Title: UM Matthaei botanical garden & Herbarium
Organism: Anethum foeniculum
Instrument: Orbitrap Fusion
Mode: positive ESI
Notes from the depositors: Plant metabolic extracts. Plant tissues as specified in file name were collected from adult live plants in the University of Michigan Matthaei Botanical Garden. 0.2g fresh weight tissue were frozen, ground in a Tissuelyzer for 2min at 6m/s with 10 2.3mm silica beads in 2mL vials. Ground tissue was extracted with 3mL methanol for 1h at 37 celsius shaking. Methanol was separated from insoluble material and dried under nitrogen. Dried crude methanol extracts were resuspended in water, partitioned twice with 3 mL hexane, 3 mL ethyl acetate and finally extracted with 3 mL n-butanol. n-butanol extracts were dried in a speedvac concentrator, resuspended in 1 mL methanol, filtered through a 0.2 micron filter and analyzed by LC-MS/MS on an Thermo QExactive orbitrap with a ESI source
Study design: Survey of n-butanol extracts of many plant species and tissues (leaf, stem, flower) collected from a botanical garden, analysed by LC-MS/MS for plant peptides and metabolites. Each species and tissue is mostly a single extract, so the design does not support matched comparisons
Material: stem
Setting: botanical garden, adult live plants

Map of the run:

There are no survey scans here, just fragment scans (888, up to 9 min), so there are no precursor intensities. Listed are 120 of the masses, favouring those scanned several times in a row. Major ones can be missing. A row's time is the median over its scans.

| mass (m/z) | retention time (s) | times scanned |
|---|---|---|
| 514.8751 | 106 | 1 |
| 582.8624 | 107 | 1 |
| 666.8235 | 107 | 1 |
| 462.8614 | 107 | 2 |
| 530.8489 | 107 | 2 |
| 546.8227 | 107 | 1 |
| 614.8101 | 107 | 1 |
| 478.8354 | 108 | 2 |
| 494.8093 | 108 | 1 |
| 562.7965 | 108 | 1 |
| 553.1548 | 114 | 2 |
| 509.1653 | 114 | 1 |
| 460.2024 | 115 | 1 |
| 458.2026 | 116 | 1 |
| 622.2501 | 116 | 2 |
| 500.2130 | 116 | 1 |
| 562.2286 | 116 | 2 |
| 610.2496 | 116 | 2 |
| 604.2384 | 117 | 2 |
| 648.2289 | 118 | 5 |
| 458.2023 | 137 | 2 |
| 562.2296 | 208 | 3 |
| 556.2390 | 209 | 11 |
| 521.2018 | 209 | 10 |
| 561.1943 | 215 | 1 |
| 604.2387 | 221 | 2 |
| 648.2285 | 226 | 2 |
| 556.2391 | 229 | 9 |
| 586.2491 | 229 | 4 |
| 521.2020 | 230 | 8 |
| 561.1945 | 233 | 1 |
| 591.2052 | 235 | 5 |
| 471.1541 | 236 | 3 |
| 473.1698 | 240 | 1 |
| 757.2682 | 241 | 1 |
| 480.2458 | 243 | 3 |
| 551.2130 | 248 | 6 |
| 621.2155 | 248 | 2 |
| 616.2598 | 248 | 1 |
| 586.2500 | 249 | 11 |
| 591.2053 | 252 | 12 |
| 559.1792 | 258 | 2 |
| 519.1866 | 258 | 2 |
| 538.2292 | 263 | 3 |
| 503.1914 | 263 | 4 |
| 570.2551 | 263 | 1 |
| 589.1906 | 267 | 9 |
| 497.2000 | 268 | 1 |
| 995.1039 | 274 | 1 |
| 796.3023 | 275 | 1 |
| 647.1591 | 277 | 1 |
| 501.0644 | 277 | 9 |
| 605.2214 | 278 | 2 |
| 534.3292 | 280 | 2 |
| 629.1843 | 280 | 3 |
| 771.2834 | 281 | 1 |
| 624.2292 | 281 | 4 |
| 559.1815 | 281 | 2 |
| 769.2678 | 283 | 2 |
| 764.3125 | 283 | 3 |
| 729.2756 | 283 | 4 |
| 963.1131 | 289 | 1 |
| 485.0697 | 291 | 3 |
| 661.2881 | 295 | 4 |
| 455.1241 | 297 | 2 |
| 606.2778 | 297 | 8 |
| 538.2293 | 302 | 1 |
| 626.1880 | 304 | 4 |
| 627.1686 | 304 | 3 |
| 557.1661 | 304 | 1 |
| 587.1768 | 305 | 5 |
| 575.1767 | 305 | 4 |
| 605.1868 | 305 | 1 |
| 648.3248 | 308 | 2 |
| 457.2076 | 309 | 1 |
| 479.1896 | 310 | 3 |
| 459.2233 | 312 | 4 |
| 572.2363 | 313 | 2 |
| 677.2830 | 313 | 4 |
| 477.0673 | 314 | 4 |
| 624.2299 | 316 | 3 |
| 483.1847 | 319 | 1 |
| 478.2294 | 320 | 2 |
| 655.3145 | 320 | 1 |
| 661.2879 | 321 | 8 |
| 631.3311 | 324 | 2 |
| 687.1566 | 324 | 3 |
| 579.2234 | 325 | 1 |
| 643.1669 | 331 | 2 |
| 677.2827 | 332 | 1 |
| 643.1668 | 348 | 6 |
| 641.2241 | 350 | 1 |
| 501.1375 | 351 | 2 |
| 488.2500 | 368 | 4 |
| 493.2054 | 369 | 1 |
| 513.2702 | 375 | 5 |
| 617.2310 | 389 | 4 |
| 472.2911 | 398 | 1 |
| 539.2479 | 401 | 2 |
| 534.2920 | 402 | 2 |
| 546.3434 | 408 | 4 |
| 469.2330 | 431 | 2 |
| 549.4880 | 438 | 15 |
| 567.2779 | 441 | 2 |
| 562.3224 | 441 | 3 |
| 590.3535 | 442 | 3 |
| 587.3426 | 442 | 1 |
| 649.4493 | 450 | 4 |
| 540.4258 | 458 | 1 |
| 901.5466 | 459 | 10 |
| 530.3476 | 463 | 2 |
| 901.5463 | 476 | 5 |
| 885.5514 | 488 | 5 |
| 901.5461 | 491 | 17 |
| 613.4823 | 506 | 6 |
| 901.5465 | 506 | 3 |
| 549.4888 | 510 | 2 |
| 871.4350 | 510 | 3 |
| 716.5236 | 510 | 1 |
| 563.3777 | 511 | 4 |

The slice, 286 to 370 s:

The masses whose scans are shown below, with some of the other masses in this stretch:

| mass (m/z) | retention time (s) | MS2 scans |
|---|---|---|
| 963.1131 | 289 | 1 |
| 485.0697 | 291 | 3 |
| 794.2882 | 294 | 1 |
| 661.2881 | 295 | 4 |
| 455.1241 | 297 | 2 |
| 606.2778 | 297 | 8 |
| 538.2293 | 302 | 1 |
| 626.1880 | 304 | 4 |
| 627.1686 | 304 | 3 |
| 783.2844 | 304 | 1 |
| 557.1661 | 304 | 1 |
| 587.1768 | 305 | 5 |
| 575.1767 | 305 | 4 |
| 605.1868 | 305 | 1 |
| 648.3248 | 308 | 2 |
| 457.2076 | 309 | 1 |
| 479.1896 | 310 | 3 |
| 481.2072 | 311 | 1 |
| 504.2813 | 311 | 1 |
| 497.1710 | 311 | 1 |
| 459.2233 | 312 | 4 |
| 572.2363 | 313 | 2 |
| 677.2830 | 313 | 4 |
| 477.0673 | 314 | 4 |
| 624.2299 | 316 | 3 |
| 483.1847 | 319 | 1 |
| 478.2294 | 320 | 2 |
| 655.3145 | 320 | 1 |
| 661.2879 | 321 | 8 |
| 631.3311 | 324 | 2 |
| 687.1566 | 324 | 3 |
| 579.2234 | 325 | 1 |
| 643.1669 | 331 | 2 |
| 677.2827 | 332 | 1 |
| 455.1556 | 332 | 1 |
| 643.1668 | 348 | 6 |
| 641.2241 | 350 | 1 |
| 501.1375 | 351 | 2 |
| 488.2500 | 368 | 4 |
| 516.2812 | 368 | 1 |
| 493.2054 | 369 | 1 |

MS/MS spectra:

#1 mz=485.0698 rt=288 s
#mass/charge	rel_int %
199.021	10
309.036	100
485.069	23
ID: Tentatively Kaempferol 3-glucuronide, O=C(O)C1OC(Oc2c(-c3ccc(O)cc3)oc3cc(O)cc(O)c3c2=O)C(O)C(O)C1O or a related isomer (C21H18O12, [M+Na]+). Likely class: Flavonoids.
Annotated peaks: 485.069 C21H18NaO12+ precursor | 309.036 C15H10NaO6+ | 199.021 C6H8NaO6+

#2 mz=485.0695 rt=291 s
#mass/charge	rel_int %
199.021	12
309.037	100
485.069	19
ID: Tentative composition C21H18NaO12+.
Annotated peaks: 485.069 C21H18NaO12+ precursor | 309.037 C15H10NaO6+ | 199.021 C6H8NaO6+
Structure candidates for C21H18O12 [M+Na]+, most likely first: kaempferol 5-O-glucuronide, O=C(O)C1OC(Oc2cc(O)cc3oc(-c4ccc(O)cc4)c(O)c(=O)c23)C(O)C(O)C1O: 0.26 | O=C(O)C1OC(Oc2c(-c3ccc(O)c(O)c3)oc3cccc(O)c3c2=O)C(O)C(O)C1O: 0.08 | something else: 0.66

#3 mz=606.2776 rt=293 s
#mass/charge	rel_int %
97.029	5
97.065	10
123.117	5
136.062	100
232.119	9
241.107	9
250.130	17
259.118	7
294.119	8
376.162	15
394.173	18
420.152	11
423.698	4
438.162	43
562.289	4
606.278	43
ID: Fragments with one fitting formula: 97.065 C6H9O+, 97.029 C5H5O2+.

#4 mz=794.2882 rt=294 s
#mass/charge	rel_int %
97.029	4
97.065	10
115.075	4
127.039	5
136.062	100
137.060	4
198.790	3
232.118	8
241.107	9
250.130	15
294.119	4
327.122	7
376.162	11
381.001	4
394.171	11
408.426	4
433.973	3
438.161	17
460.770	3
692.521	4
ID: Tentative composition C37H48NO18+. A better scan would help confirm this.

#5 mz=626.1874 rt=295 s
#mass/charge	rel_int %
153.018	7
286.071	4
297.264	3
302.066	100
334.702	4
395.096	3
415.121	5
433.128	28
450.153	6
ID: Formula candidates: C31H32NO13+, score 0.61. If C31H32NO13+: assigned product ions: 433.128 C25H21O7+, 302.066 C15H12NO6+, 153.018 C7H5O4+.

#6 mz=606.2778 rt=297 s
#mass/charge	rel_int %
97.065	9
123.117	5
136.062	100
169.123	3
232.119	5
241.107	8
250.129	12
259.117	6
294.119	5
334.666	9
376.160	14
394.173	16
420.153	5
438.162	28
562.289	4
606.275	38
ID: Fragments with one fitting formula: 123.117 C9H15+, 97.065 C6H9O+.

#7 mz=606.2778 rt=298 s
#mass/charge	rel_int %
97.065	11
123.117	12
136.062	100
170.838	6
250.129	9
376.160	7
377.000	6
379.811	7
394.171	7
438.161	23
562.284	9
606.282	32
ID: Fragments with one fitting formula: 123.117 C9H15+, 97.065 C6H9O+.

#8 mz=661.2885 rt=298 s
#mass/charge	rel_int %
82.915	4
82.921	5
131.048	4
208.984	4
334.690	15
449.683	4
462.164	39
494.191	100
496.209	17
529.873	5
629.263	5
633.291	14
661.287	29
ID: Tentative composition C31H47O15+. What was isolated is the M+2 isotope of that ion.

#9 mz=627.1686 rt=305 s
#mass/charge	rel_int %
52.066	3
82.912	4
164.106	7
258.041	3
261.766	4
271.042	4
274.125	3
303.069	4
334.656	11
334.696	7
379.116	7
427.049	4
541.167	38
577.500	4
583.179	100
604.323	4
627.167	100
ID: Ion C29H32NaO14+, likely [M+Na]+ of C29H32O14; structure open.
Annotated peaks: 627.167 C29H32NaO14+ precursor | 583.179 C28H32NaO12+ (loss of CO2) | 541.167 C26H30NaO11+ (loss of C3H2O3) | 303.069 C10H16NaO9+ | 271.042 C9H12NaO8+
Structure candidates for C29H32O14 [M+Na]+, most likely first: CC(C)=CCc1c(OC2OC(COC(=O)CC(=O)O)C(O)C(O)C2O)cc(O)c2c1OC(c1ccc(O)cc1)C(O)C2=O: 0.21 | COc1cc(C2OCC3C(c4ccc5c(c4)OCO5)OCC23)ccc1OC1OC(COC(=O)CC(=O)O)C(O)C(O)C1O (in silico): 0.03 | something else: 0.76

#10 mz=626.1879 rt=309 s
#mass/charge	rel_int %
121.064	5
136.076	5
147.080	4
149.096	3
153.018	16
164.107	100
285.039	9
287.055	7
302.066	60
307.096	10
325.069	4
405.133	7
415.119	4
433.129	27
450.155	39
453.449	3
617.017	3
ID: Formula candidates: C31H32NO13+, score 0.49. Neutral losses: C6H8O6 to 450.155.

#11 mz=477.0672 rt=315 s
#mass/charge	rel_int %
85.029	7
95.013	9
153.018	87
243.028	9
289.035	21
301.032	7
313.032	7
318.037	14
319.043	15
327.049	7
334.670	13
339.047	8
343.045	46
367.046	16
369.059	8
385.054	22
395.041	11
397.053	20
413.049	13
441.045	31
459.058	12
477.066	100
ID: Ion formula C21H17O13+; adduct and structure open.
Annotated peaks: 477.066 C21H17O13+ precursor | 459.058 C21H15O12+ (loss of H2O) | 441.045 C21H13O11+ (loss of 2 H2O) | 413.049 C20H13O10+ (loss of CH2O2 + H2O) | 395.041 C20H11O9+ | 385.054 C19H13O9+ (loss of C2H4O4) | 367.046 C19H11O8+ | 343.045 C17H11O8+ | 327.049 C17H11O7+ | 318.037 C15H10O8+• | 289.035 C14H9O7+ | 243.028 C13H7O5+ | 153.018 C7H5O4+ | 95.013 C5H3O2+ | 85.029 C4H5O2+

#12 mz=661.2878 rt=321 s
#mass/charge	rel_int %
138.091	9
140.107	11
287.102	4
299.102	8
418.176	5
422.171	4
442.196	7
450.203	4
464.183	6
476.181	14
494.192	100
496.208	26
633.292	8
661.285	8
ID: Ion C35H41N4O9+, likely [M+H]+ of C35H40N4O9; structure open. Likely class: Tetrapyrroles and derivatives.
Annotated peaks: 661.285 C35H41N4O9+ precursor | 633.292 C34H41N4O8+ (loss of CO) | 496.208 C26H30N3O7+ | 494.192 C26H28N3O7+ | 476.181 C26H26N3O6+ | 464.183 C25H26N3O6+ | 450.203 C25H28N3O5+ | 442.196 C23H28N3O6+ | 422.171 C23H24N3O5+ | 418.176 C24H24N3O4+ | 299.102 C16H15N2O4+ | 287.102 C15H15N2O4+ | 140.107 C8H14NO+ | 138.091 C8H12NO+

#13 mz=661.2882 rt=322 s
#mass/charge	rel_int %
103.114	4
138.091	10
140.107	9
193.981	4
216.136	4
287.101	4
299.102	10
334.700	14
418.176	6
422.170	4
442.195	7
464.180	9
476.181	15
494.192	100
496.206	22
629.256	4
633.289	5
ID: Ion C35H41N4O9+, likely [M+H]+ of C35H40N4O9; structure open. Likely class: Tetrapyrroles and derivatives.
Annotated peaks: 633.289 C34H41N4O8+ (loss of CO) | 496.206 C26H30N3O7+ | 494.192 C26H28N3O7+ | 476.181 C26H26N3O6+ | 422.170 C23H24N3O5+ | 418.176 C24H24N3O4+ | 299.102 C16H15N2O4+ | 140.107 C8H14NO+ | 138.091 C8H12NO+

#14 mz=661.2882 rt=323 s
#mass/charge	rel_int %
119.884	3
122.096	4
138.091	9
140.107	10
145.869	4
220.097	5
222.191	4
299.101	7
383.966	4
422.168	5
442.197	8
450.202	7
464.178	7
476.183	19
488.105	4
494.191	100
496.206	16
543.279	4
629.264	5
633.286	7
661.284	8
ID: Ion C35H41N4O9+, likely [M+H]+ of C35H40N4O9; structure open. Likely class: Tetrapyrroles and derivatives.
Annotated peaks: 661.284 C35H41N4O9+ precursor | 629.264 C34H37N4O8+ (loss of CH4O) | 496.206 C26H30N3O7+ | 494.191 C26H28N3O7+ | 476.183 C26H26N3O6+ | 450.202 C25H28N3O5+ | 442.197 C23H28N3O6+ | 220.097 C12H14NO3+ | 140.107 C8H14NO+ | 138.091 C8H12NO+ | 122.096 C8H12N+

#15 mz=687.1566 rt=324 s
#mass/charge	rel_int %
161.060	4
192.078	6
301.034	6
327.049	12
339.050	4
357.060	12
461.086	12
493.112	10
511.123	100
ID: Formula candidates: C32H31O17+, score 0.88. The first would be C32H30O17 as [M+H]+. If C32H31O17+: fragments: 511.123 C26H23O11+, 493.112 C26H21O10+, 461.086 C25H17O9+, 357.060 C18H13O8+, 327.049 C17H11O7+, 301.034 C15H9O7+. Neutral losses: C6H8O6 to 511.123.

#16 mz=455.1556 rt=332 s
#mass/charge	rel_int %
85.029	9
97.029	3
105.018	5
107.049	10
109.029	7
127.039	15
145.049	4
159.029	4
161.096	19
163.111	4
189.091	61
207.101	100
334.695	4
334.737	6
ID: Tentative composition C21H27O11+.
Annotated peaks: 207.101 C12H15O3+ | 189.091 C12H13O2+ | 161.096 C11H13O+ | 159.029 C6H7O5+ | 145.049 C6H9O4+ | 127.039 C6H7O3+ | 109.029 C6H5O2+ | 107.049 C7H7O+ | 105.018 C3H5O4+ | 85.029 C4H5O2+

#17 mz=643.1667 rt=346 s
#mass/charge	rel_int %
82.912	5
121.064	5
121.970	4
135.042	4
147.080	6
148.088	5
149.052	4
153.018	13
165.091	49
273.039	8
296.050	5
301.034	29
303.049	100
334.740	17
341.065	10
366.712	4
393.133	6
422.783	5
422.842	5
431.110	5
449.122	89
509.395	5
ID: Ion C31H31O15+, likely [M+H]+ of C31H30O15; structure open.
Annotated peaks: 449.122 C25H21O8+ | 393.133 C23H21O6+ | 341.065 C18H13O7+ | 303.049 C15H11O7+ | 301.034 C15H9O7+ | 273.039 C14H9O6+ | 165.091 C10H13O2+ | 153.018 C7H5O4+ | 147.080 C10H11O+ | 121.064 C8H9O+

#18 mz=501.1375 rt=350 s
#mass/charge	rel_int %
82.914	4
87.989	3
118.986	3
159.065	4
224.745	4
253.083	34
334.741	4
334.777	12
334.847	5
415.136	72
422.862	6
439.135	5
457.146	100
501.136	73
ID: Ion C23H26NaO11+, likely [M+Na]+ of C23H26O11; structure open.
Annotated peaks: 501.136 C23H26NaO11+ precursor | 457.146 C22H26NaO9+ (loss of CO2) | 439.135 C22H24NaO8+ (loss of CH2O3) | 415.136 C20H24NaO8+ (loss of C3H2O3) | 253.083 C14H14NaO3+

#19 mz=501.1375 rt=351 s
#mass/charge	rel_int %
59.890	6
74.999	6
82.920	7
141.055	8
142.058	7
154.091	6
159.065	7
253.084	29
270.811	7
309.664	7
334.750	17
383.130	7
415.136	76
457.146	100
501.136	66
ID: Ion C23H26NaO11+, likely [M+Na]+ of C23H26O11; structure open.
Annotated peaks: 501.136 C23H26NaO11+ precursor | 457.146 C22H26NaO9+ (loss of CO2) | 415.136 C20H24NaO8+ (loss of C3H2O3) | 253.084 C14H14NaO3+ | 159.065 C7H11O4+ | 141.055 C7H9O3+

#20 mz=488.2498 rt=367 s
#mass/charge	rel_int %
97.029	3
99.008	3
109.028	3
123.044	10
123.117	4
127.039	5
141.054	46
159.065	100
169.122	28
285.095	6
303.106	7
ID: Ion C23H38NO10+; neutral C23H34O10, RDBE 7; structure open.
Annotated peaks: 303.106 C13H19O8+ | 169.122 C10H17O2+ | 159.065 C7H11O4+ | 141.054 C7H9O3+ | 127.039 C6H7O3+ | 123.117 C9H15+ | 123.044 C7H7O2+

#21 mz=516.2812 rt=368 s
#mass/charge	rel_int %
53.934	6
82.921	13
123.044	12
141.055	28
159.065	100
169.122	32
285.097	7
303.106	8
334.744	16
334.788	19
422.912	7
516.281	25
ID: Formula candidates: C25H42NO10+, score 0.57. The first would be C25H38O10 as [M+NH4]+. If C25H42NO10+: assigned product ions: 303.106 C13H19O8+, 285.097 C13H17O7+, 169.122 C10H17O2+, 159.065 C7H11O4+, 141.055 C7H9O3+, 123.044 C7H7O2+.

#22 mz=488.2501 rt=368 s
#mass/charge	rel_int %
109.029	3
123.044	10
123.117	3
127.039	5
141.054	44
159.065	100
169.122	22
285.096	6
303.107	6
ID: Formula candidates: C23H38NO10+, score 0.68. The first would be C23H34O10 as [M+NH4]+. If C23H38NO10+: assigned ions: 303.107 C13H19O8+, 285.096 C13H17O7+, 169.122 C10H17O2+, 159.065 C7H11O4+, 141.054 C7H9O3+, 127.039 C6H7O3+, 123.044 C7H7O2+.

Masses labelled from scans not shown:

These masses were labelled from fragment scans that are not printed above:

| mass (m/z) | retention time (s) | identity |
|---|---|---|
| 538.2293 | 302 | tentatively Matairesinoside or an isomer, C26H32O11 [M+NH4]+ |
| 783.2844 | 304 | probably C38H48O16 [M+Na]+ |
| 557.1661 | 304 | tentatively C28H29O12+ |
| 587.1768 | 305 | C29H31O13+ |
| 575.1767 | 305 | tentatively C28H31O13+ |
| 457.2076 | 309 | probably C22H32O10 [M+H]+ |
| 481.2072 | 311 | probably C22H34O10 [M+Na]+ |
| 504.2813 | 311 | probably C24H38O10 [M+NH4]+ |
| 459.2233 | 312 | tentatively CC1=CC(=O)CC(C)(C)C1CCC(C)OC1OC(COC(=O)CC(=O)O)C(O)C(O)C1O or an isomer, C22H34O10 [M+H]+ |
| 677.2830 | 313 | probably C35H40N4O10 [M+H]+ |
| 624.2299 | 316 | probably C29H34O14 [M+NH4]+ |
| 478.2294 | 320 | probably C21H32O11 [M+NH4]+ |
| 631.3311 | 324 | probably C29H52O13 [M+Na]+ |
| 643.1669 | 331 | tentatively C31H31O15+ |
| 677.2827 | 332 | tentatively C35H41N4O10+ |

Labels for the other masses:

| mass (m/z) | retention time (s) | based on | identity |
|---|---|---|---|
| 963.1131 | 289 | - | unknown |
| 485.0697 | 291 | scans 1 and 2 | tentatively Kaempferol 3-glucuronide or an isomer, C21H18O12 [M+Na]+ |
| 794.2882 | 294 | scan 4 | tentatively C37H48NO18+ |
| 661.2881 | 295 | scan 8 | perhaps an isotope peak of C31H47O15+ |
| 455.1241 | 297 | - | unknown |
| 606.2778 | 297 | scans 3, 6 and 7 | unknown |
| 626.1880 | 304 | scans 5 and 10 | unknown |
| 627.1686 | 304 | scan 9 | probably C29H32O14 [M+Na]+ |
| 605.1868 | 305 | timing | probably [M+H]+ of the molecule that gives 627.1686 (C29H32O14) |
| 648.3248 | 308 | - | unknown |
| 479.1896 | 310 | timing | probably [M+Na]+ of the molecule that gives 457.2076 (C22H32O10) |
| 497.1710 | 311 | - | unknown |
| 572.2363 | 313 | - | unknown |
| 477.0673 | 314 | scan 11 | C21H17O13+ |
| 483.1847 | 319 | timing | probably [M+Na]+ of the molecule that gives 478.2294 (C21H32O11) |
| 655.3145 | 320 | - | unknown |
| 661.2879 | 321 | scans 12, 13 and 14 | probably C35H40N4O9 [M+H]+ |
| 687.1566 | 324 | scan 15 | unknown |
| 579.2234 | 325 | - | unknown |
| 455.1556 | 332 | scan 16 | tentatively C21H27O11+ |
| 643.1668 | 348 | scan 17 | probably C31H30O15 [M+H]+ |
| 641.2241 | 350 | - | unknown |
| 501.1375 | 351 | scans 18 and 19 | probably C23H26O11 [M+Na]+ |
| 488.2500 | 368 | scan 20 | C23H38NO10+ |
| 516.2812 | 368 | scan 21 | unknown |
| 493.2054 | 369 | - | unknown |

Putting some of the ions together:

- At 304 s, 2 masses probably come from one molecule, C29H32O14: 627.1686 [M+Na]+ and 605.1868 [M+H]+.
- At 309 s, 2 masses probably come from one molecule, C22H32O10: 457.2076 [M+H]+ and 479.1896 [M+Na]+.
- At 320 s, 2 masses probably come from one molecule, C21H32O11: 478.2294 [M+NH4]+ and 483.1847 [M+Na]+.